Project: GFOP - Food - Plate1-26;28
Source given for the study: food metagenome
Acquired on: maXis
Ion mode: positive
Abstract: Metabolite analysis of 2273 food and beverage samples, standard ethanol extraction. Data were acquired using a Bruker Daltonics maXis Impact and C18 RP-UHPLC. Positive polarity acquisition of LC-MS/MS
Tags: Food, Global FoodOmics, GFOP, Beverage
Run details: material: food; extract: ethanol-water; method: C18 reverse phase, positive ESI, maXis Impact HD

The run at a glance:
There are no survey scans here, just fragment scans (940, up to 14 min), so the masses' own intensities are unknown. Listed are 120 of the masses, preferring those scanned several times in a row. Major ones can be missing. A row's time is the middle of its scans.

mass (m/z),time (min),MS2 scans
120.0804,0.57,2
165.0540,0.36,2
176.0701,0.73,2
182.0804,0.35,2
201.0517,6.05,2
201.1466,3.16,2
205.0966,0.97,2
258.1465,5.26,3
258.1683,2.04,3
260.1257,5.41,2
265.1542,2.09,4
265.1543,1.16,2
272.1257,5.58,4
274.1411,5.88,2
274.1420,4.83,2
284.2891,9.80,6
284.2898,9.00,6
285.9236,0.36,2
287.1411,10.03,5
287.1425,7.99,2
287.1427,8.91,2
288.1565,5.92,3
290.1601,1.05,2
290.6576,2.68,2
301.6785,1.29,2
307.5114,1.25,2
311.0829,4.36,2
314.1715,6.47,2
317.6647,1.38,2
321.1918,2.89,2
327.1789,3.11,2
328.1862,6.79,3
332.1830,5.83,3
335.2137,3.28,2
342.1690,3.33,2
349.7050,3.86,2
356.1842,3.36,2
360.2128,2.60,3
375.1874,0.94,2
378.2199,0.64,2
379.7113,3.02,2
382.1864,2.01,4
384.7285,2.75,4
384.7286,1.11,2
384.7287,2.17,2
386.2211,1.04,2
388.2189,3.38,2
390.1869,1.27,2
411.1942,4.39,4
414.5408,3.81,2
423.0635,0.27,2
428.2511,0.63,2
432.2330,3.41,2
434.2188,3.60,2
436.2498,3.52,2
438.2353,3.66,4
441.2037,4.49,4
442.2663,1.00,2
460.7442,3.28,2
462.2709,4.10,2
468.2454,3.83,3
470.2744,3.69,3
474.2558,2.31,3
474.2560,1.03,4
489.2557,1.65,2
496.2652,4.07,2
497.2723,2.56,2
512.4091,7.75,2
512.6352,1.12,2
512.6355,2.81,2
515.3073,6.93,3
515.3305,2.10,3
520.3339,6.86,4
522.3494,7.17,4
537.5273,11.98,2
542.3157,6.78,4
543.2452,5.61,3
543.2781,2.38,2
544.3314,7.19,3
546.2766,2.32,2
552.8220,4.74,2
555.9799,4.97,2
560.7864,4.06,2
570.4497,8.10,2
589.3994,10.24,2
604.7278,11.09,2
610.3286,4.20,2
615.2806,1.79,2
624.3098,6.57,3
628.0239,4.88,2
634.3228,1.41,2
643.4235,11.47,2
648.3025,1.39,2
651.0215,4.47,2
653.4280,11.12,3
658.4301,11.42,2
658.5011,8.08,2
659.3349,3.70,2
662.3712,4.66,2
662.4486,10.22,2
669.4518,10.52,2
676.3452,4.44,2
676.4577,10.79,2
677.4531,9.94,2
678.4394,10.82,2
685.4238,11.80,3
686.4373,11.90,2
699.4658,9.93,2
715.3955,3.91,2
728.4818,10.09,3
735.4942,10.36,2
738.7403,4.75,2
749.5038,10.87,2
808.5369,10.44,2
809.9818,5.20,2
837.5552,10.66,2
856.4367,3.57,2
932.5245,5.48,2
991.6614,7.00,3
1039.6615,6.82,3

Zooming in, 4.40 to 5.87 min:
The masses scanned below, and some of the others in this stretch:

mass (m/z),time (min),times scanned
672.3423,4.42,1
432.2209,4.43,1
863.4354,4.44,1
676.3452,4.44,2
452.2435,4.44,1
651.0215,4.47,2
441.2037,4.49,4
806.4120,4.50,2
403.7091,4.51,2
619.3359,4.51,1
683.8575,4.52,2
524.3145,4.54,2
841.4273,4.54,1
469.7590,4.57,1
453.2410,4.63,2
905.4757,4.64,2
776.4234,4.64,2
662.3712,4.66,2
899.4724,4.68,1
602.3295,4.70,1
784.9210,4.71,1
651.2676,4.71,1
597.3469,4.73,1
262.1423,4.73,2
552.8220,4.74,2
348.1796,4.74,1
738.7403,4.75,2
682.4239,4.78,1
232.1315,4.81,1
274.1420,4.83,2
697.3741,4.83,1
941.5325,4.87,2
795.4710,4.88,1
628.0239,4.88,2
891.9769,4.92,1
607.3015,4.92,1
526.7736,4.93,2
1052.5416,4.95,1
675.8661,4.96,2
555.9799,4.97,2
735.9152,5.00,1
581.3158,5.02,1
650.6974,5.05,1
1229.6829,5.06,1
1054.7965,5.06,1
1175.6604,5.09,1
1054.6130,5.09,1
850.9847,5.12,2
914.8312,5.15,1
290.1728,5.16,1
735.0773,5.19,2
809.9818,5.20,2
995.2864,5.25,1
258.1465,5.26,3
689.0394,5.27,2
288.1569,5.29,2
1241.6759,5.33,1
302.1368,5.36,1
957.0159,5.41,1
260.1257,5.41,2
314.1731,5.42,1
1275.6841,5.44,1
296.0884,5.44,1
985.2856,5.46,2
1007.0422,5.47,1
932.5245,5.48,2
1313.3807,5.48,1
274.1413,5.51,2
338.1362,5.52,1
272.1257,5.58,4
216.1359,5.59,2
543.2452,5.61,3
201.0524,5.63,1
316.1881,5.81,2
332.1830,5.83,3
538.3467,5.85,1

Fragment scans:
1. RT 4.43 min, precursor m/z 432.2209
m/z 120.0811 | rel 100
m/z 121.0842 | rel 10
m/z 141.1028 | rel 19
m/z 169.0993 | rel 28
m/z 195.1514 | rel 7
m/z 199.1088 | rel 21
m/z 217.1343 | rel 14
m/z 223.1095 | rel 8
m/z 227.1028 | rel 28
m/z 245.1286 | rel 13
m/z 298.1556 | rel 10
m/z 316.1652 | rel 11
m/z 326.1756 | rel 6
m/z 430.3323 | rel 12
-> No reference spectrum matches. No confident formula. By mass alone: 141.1028 C7H13N2O+, 120.0811 C8H10N+. Often a marker: 120.0811 (phenylalanine immonium); isomers are possible.

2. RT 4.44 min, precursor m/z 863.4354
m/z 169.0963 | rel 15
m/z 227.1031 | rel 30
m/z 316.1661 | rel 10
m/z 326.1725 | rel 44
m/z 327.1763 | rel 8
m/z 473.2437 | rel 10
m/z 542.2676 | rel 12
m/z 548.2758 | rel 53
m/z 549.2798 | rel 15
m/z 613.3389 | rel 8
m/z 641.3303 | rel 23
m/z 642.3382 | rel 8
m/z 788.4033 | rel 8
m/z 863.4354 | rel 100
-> C43H59N8O11+; most likely C43H58N8O11 as [M+H]+. No structure assigned.
Annotated peaks:
  863.4354 C43H59N8O11+ (precursor)
  169.0963 C8H13N2O2+

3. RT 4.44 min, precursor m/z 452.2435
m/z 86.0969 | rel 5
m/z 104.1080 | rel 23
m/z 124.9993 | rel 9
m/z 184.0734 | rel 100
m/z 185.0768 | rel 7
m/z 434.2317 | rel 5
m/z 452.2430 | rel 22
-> A weak lead: LPC 12:2;O, C20H38NO8P, [M+H]+.
Annotated peaks:
  452.2430 C20H39NO8P+ (precursor)
  434.2317 C20H37NO7P+ loss of H2O
  124.9993 C2H6O4P+
  104.1080 C5H14NO+
  86.0969 C5H12N+

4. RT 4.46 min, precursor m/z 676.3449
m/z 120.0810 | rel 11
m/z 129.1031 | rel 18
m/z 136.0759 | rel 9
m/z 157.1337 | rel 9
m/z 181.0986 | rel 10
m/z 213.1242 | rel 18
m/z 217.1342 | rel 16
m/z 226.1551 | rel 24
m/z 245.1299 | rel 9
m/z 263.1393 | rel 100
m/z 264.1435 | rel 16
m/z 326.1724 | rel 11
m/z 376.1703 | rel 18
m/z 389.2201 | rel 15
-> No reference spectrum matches. No confident formula. By mass alone: 129.1031 C6H13N2O+, 120.0810 C8H10N+.

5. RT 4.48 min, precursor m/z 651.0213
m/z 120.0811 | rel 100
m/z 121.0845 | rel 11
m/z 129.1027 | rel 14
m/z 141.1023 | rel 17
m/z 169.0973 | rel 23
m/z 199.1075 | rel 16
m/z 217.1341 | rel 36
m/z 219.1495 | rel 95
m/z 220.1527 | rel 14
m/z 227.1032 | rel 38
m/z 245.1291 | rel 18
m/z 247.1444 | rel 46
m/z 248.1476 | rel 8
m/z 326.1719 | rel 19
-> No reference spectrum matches. No confident formula. By mass alone: 129.1027 C6H13N2O+, 120.0811 C8H10N+. Often a marker: 120.0811 (phenylalanine immonium); isomers are possible.

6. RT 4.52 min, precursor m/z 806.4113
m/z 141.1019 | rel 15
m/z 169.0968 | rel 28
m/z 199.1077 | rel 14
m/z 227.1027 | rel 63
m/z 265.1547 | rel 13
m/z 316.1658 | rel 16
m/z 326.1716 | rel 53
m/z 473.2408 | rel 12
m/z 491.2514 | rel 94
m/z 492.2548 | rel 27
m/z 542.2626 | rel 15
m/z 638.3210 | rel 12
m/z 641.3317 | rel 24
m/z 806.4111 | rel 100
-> [M+H]+ of C41H55N7O10; a weak lead is CC(N)C(=O)N1CCCC1C(=O)NC(Cc1ccccc1)C(=O)N1CCCC1C(=O)NC(CCC(=O)O)C(=O)NC(C(=O)NC(Cc1ccccc1)C(=O)O)C(C)C or something close to it. Likely class: Carboxylic acids and derivatives. A better scan would help confirm this.
Annotated peaks:
  806.4111 C41H56N7O10+ (precursor)
  265.1547 C14H21N2O3+
  199.1077 C9H15N2O3+
  169.0968 C8H13N2O2+
  141.1019 C7H13N2O+

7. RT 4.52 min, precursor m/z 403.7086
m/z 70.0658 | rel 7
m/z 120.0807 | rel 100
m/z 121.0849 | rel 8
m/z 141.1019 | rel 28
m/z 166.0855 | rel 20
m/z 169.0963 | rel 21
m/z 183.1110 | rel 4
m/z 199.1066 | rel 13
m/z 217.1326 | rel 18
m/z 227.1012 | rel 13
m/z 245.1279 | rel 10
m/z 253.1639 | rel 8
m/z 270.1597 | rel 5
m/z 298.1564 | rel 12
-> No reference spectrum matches. No confident formula. By mass alone: 120.0807 C8H10N+, 70.0658 C4H8N+. Often a marker: 120.0807 (phenylalanine immonium); isomers are possible.

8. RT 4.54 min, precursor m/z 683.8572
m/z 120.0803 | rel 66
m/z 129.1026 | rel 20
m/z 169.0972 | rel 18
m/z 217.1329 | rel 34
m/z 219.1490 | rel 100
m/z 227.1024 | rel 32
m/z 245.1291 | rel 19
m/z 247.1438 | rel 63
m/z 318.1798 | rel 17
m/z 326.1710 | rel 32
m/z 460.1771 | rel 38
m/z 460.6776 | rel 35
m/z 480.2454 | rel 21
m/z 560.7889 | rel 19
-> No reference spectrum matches. No confident formula. By mass alone: 129.1026 C6H13N2O+, 120.0803 C8H10N+. Often a marker: 120.0803 (phenylalanine immonium); isomers are possible.

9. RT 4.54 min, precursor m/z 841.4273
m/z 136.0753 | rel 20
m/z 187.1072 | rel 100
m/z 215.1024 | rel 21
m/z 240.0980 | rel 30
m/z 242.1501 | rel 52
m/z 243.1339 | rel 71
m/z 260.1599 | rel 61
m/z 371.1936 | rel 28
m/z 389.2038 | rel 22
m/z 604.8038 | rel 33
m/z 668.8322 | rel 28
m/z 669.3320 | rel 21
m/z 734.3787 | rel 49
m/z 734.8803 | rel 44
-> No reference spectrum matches. No confident formula.

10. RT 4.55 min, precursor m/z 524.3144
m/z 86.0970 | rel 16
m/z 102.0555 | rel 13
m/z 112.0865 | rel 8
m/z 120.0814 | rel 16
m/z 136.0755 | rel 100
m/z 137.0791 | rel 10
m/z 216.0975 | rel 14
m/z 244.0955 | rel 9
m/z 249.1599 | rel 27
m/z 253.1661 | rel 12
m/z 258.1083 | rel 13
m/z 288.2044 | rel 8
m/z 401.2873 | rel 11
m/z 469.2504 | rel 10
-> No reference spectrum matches. No confident formula. By mass alone: 120.0814 C8H10N+, 102.0555 C4H8NO2+, 86.0970 C5H12N+. Often a marker: 120.0814 (phenylalanine immonium), 86.0970 (leucine or isoleucine immonium); isomers are possible.

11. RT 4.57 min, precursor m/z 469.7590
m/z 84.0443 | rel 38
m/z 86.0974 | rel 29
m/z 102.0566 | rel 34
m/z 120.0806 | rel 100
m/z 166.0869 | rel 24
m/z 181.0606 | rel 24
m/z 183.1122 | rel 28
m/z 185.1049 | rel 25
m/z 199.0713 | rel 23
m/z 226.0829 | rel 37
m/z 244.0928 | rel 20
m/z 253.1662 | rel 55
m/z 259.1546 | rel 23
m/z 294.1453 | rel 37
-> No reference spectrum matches. No confident formula. By mass alone: 120.0806 C8H10N+, 86.0974 C5H12N+, 84.0443 C4H6NO+. Often a marker: 120.0806 (phenylalanine immonium), 86.0974 (leucine or isoleucine immonium), 84.0443 (glutamate or glutamine fragment); isomers are possible.

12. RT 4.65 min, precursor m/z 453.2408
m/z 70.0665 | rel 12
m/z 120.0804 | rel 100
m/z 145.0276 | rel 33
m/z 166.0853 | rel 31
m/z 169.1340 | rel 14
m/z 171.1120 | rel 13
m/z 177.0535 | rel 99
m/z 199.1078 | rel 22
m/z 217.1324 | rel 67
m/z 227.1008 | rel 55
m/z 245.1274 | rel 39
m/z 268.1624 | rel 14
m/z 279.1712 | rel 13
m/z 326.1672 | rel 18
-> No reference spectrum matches. No confident formula. By mass alone: 169.1340 C9H17N2O+, 120.0804 C8H10N+. Often a marker: 120.0804 (phenylalanine immonium); isomers are possible.

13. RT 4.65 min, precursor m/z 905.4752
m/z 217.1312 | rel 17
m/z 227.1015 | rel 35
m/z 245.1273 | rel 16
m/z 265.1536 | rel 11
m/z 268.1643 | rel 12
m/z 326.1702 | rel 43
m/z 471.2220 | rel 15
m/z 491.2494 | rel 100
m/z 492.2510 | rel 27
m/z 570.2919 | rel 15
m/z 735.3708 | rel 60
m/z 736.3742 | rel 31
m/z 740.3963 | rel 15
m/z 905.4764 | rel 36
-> [M+H]+ of C46H64N8O11; probably CC(NC(=O)C(N)C(C)C)C(=O)N1CCCC1C(=O)NC(Cc1ccccc1)C(=O)N1CCCC1C(=O)NC(CCC(=O)O)C(=O)NC(C(=O)NC(Cc1ccccc1)C(=O)O)C(C)C or a near isomer.
Annotated peaks:
  905.4764 C46H65N8O11+ (precursor)
  736.3742 C40H54N3O10+ loss of C6H11N5O
  268.1643 C13H22N3O3+
  265.1536 C14H21N2O3+
  245.1273 C14H17N2O2+

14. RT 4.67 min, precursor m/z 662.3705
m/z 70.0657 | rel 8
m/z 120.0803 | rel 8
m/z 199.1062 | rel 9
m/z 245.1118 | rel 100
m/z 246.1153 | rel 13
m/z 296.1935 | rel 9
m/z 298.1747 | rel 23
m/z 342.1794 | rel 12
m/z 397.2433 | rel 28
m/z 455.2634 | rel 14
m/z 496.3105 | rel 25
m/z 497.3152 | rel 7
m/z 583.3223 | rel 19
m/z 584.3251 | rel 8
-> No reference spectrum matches. No confident formula. By mass alone: 120.0803 C8H10N+, 70.0657 C4H8N+.

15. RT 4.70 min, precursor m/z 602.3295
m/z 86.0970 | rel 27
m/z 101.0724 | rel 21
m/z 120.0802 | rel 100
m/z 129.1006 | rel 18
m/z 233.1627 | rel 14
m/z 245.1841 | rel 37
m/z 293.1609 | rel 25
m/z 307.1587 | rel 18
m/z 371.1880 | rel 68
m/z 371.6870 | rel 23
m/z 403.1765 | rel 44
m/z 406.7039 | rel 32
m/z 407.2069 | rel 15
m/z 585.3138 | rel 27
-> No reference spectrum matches. No confident formula. By mass alone: 120.0802 C8H10N+, 86.0970 C5H12N+. Often a marker: 120.0802 (phenylalanine immonium), 86.0970 (leucine or isoleucine immonium); isomers are possible.

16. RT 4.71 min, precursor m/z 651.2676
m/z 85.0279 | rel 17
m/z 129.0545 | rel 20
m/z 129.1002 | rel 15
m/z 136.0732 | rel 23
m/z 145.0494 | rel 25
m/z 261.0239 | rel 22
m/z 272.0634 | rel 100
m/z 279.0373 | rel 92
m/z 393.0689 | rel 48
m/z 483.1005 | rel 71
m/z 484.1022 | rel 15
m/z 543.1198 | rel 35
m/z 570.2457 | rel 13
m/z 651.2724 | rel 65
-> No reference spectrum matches. No confident formula. By mass alone: 85.0279 C4H5O2+.

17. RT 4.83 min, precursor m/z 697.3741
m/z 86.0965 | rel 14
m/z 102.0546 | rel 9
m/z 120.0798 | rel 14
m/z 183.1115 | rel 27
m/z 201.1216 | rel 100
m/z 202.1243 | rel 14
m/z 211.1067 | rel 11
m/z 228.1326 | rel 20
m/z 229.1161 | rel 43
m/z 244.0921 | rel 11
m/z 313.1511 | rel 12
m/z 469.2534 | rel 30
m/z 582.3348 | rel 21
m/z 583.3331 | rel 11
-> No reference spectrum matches. No confident formula. By mass alone: 102.0546 C4H8NO2+, 86.0965 C5H12N+.

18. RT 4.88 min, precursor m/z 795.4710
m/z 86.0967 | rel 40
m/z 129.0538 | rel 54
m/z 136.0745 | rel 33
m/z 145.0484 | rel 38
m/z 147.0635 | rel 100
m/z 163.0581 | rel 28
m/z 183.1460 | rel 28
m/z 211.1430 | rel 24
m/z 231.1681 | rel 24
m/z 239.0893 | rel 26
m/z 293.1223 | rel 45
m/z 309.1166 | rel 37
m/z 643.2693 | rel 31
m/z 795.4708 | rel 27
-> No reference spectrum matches. No confident formula. By mass alone: 86.0967 C5H12N+. Often a marker: 86.0967 (leucine or isoleucine immonium); isomers are possible.

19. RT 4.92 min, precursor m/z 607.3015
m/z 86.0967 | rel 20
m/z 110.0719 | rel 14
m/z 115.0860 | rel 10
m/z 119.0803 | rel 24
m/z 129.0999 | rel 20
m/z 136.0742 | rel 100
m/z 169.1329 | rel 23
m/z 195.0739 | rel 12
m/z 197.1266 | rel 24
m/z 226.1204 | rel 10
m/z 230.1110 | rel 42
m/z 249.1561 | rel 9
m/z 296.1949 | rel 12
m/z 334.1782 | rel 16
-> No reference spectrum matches. No confident formula. By mass alone: 119.0803 C4H11N2O2+, 115.0860 C5H11N2O+, 86.0967 C5H12N+. Often a marker: 86.0967 (leucine or isoleucine immonium); isomers are possible.

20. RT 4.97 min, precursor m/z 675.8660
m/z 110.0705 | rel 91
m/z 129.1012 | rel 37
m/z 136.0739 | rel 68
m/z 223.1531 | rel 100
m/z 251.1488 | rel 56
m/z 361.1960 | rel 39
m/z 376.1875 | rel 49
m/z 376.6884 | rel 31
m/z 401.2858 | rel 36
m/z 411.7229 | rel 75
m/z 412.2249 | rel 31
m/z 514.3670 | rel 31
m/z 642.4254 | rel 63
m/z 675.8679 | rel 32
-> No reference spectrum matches. No confident formula.

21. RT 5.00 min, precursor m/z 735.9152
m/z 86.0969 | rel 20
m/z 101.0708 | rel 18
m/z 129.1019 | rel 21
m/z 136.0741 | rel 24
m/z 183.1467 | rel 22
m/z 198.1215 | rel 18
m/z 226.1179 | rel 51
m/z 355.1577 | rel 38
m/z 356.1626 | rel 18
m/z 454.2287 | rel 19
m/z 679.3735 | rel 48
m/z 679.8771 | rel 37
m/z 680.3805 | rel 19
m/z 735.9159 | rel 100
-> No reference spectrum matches. No confident formula. By mass alone: 101.0708 C4H9N2O+, 86.0969 C5H12N+. Often a marker: 86.0969 (leucine or isoleucine immonium); isomers are possible.

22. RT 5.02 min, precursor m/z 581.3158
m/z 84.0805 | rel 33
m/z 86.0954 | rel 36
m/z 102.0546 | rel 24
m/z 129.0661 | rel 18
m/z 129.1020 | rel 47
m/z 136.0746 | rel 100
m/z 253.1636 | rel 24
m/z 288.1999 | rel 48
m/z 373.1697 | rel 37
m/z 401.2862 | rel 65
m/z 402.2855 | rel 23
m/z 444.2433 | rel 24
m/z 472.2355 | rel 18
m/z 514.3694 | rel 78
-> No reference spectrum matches. No confident formula. By mass alone: 102.0546 C4H8NO2+, 86.0954 C5H12N+, 84.0805 C5H10N+. Often a marker: 86.0954 (leucine or isoleucine immonium), 84.0805 (lysine or pipecolate immonium); isomers are possible.

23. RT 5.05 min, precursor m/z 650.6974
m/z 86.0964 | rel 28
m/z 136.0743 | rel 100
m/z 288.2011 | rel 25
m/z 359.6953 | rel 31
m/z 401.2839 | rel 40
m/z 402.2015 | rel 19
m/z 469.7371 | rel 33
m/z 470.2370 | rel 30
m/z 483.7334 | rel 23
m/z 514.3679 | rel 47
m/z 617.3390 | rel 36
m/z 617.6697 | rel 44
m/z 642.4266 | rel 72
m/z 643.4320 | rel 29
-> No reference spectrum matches. No confident formula. By mass alone: 86.0964 C5H12N+. Often a marker: 86.0964 (leucine or isoleucine immonium); isomers are possible.

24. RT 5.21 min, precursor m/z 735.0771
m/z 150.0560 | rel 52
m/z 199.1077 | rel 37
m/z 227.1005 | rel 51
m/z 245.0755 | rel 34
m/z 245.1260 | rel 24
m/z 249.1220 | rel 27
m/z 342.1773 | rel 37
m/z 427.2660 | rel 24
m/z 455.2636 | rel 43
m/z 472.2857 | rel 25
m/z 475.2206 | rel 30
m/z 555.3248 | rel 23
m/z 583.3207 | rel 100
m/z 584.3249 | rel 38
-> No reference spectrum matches. No confident formula.

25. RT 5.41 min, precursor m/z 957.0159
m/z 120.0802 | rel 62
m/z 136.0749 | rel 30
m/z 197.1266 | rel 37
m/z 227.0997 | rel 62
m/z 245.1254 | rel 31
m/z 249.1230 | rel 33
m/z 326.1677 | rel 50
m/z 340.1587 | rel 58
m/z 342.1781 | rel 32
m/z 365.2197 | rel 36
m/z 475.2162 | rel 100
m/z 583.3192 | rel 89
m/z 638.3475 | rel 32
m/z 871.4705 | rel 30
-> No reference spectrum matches. No confident formula. By mass alone: 120.0802 C8H10N+. Often a marker: 120.0802 (phenylalanine immonium); isomers are possible.

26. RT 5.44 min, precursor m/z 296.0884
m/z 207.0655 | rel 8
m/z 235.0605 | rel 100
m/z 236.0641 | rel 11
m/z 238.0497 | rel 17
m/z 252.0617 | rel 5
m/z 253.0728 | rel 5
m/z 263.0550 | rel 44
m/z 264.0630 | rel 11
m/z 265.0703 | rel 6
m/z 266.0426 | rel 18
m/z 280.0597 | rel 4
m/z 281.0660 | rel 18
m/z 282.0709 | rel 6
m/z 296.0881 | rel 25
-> [M+H]+ of C17H13NO4; a weak lead is Piperolactam D, COc1c(OC)c(O)c2c3c(cc4ccccc42)NC(=O)c13 or something close to it.
Annotated peaks:
  296.0881 C17H14NO4+ (precursor)
  280.0597 C16H10NO4+ loss of CH4
  266.0426 C15H8NO4+ loss of C2H6
  264.0630 C16H10NO3+ loss of CH4O
  238.0497 C14H8NO3+ loss of C3H6O
  207.0655 C11H11O4+ loss of C6H3N

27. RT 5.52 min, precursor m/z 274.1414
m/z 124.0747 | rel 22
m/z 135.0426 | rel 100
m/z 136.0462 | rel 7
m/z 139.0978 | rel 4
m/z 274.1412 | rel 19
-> Likely Piperamide-C5:1, O=C(C=CCCc1ccc2c(c1)OCO2)N1CCCC1 (C16H19NO3, [M+H]+).
Chance of each structure for C16H19NO3 [M+H]+:
  Piperamide-C5:1, O=C(C=CCCc1ccc2c(c1)OCO2)N1CCCC1: 71%
  other: 29%
Annotated peaks:
  274.1412 C16H20NO3+ (precursor)
  135.0426 C8H7O2+ methylenedioxybenzyl or methoxybenzoyl
  124.0747 C7H10NO+ (*C=CC(=O)N1CCCC1)

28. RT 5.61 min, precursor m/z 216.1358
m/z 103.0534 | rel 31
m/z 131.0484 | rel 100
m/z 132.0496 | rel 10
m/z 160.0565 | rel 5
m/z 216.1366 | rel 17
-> Ion formula C14H18NO+; adduct and structure open.
Annotated peaks:
  216.1366 C14H18NO+ (precursor)
  131.0484 C9H7O+ loss of C5H11N
  103.0534 C8H7+ loss of C6H11NO

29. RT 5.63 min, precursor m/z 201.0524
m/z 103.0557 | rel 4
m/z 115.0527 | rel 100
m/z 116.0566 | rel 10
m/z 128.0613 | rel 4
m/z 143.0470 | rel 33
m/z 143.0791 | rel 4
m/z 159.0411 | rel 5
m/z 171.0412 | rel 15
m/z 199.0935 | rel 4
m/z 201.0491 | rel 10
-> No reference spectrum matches. Candidate ion formulas, none certain: C10H10NaO3+ 0.08. Precursor loses CH2O to 171.0412, C3H2O3 to 115.0527.

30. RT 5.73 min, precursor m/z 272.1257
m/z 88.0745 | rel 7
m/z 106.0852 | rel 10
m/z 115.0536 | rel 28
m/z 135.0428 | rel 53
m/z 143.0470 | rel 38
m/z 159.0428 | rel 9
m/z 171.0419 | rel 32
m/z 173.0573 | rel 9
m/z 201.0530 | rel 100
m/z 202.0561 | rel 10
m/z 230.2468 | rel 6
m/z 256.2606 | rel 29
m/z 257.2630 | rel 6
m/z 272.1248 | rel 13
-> C16H17NO3, seen as [M+H]+. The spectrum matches Piperyline, O=C(C=CC=Cc1ccc2c(c1)OCO2)N1CCCC1 (MSI level 2). No standard was run, so an isomer is possible.
Annotated peaks:
  272.1248 C16H18NO3+ (precursor)
  201.0530 C12H9O3+ (*C(=O)C=CC=Cc1ccc2c(c1)OCO2)
  171.0419 C11H7O2+ loss of C5H11NO
  159.0428 C10H7O2+ loss of C6H11NO
  135.0428 C8H7O2+ loss of C8H11NO
  115.0536 C9H7+ loss of C7H11NO3

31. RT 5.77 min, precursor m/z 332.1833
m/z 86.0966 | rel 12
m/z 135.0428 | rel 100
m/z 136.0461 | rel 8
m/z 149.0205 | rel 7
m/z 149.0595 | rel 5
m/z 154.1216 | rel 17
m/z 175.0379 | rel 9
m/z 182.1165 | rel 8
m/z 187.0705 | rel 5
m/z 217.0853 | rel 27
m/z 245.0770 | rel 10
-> Ion formula C19H26NO4+; adduct and structure open. Likely class: Benzodioxoles.
Annotated peaks:
  217.0853 C13H13O3+ loss of C6H13NO
  182.1165 C10H16NO2+ loss of C9H10O2
  175.0379 C10H7O3+ loss of C9H19NO
  154.1216 C9H16NO+ loss of C10H10O3
  149.0595 C9H9O2+ loss of C10H17NO2
  135.0428 C8H7O2+ loss of C11H19NO2
  86.0966 C5H12N+

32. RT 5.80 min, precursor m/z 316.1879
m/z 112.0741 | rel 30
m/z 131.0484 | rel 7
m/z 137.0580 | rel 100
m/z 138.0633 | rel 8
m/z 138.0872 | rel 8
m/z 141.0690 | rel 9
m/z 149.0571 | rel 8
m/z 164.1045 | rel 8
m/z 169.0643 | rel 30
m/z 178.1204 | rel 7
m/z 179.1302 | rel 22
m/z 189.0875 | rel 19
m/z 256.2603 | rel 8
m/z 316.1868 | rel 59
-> C19H26NO3+; most likely C19H25NO3 as [M+H]+. No structure assigned. Likely class: Phenols.
Chance of each structure for C19H25NO3 [M+H]+:
  COc1cc(CCC=CC=CC(=O)N2CCCCC2)ccc1O (in silico): 18%
  other: 82%
Annotated peaks:
  316.1868 C19H26NO3+ (precursor)
  178.1204 C11H16NO+ loss of C8H10O2
  169.0643 C12H9O+ loss of C7H17NO2
  141.0690 C11H9+ loss of C8H17NO3
  137.0580 C8H9O2+ loss of C11H17NO
  131.0484 C9H7O+ loss of C10H19NO2
  112.0741 C6H10NO+

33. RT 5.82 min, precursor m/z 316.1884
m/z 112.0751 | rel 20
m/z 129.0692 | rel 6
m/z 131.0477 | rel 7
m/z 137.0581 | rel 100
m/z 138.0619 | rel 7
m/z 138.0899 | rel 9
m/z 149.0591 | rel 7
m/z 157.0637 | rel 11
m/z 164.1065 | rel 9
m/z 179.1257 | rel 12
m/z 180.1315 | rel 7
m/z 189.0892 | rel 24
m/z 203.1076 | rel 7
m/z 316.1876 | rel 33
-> C19H26NO3+; most likely C19H25NO3 as [M+H]+. No structure assigned.
Chance of each structure for C19H25NO3 [M+H]+:
  COc1cc(CCC=CC=CC(=O)N2CCCCC2)ccc1O (in silico): 18%
  other: 82%
Annotated peaks:
  316.1876 C19H26NO3+ (precursor)
  203.1076 C13H15O2+ loss of C6H11NO
  189.0892 C12H13O2+ loss of C7H13NO
  164.1065 C10H14NO+ loss of C9H12O2
  157.0637 C11H9O+ loss of C8H17NO2
  149.0591 C9H9O2+ loss of C10H17NO
  138.0899 C8H12NO+ loss of C11H14O2
  137.0581 C8H9O2+ loss of C11H17NO
  131.0477 C9H7O+ loss of C10H19NO2
  129.0692 C10H9+ loss of C9H17NO3
  112.0751 C6H10NO+

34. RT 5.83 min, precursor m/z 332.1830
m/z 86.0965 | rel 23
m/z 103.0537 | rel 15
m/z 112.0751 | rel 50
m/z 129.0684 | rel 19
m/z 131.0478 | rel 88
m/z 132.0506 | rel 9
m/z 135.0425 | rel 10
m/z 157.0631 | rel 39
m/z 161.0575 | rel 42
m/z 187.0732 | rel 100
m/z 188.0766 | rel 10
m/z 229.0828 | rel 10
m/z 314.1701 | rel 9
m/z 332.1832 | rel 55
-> Ion formula C19H26NO4+; adduct and structure open.
Annotated peaks:
  332.1832 C19H26NO4+ (precursor)
  187.0732 C12H11O2+ loss of C7H15NO2
  157.0631 C11H9O+ loss of C8H17NO3
  135.0425 C8H7O2+ loss of C11H19NO2
  131.0478 C9H7O+
  129.0684 C10H9+
  112.0751 C6H10NO+
  103.0537 C8H7+
  86.0965 C5H12N+

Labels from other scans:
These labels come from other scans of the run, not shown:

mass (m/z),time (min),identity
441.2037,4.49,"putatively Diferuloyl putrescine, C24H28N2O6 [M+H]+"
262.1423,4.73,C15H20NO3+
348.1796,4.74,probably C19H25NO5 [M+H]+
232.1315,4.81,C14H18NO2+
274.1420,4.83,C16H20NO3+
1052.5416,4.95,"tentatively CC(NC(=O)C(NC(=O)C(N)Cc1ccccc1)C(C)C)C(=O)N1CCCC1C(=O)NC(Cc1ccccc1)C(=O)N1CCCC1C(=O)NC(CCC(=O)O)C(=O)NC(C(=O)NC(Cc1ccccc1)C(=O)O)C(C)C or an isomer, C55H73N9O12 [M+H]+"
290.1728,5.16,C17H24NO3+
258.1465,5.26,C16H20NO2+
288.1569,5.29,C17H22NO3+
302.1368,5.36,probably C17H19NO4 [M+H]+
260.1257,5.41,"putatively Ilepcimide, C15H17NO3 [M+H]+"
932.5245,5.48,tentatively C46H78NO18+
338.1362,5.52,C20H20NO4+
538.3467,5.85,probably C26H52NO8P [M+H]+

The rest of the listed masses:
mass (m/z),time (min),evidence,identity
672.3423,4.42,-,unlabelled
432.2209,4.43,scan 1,unlabelled
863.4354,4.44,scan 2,probably C43H58N8O11 [M+H]+
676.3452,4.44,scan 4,unlabelled
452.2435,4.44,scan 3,"tentatively LPC 12:2;O, C20H38NO8P [M+H]+"
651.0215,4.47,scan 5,unlabelled
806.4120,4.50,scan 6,"tentatively CC(N)C(=O)N1CCCC1C(=O)NC(Cc1ccccc1)C(=O)N1CCCC1C(=O)NC(CCC(=O)O)C(=O)NC(C(=O)NC(Cc1ccccc1)C(=O)O)C(C)C or an isomer, C41H55N7O10 [M+H]+"
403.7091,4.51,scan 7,unlabelled
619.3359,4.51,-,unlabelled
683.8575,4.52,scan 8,unlabelled
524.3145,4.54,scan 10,unlabelled
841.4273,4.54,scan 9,unlabelled
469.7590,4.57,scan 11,unlabelled
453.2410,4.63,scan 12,unlabelled
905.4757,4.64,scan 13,"likely CC(NC(=O)C(N)C(C)C)C(=O)N1CCCC1C(=O)NC(Cc1ccccc1)C(=O)N1CCCC1C(=O)NC(CCC(=O)O)C(=O)NC(C(=O)NC(Cc1ccccc1)C(=O)O)C(C)C or an isomer, C46H64N8O11 [M+H]+"
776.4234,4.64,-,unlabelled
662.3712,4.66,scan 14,unlabelled
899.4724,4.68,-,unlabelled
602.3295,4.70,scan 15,unlabelled
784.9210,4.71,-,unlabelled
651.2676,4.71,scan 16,unlabelled
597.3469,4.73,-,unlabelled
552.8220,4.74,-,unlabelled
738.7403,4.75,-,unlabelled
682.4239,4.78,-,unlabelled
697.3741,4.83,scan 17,unlabelled
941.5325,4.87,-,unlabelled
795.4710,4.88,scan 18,unlabelled
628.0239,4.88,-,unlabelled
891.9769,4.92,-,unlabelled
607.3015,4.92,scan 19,unlabelled
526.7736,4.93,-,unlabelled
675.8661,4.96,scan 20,unlabelled
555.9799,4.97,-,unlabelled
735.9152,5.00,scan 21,unlabelled
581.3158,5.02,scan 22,unlabelled
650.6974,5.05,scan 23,unlabelled
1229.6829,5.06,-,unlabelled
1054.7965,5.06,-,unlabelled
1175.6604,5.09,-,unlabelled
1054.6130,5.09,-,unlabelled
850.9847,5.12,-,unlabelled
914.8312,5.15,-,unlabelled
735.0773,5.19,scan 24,unlabelled
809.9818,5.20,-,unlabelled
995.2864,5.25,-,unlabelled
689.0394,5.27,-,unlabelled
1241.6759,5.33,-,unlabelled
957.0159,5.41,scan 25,unlabelled
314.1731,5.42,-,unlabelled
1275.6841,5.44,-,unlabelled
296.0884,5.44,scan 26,"tentatively Piperolactam D or an isomer, C17H13NO4 [M+H]+"
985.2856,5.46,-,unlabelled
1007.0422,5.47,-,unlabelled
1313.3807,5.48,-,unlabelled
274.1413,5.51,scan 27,"likely Piperamide-C5:1, C16H19NO3 [M+H]+"
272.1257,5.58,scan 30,"putatively Piperyline, C16H17NO3 [M+H]+"
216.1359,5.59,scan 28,C14H18NO+
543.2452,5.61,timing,probably [2M+H]+ of the molecule that gives 272.1257 (putatively Piperyline)
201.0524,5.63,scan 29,unlabelled
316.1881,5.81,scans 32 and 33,probably C19H25NO3 [M+H]+
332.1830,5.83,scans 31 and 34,C19H26NO4+

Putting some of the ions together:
- At 5.58 min, 2 masses probably come from one molecule, putatively Piperyline (C16H17NO3): 272.1257 [M+H]+ and 543.2452 [2M+H]+.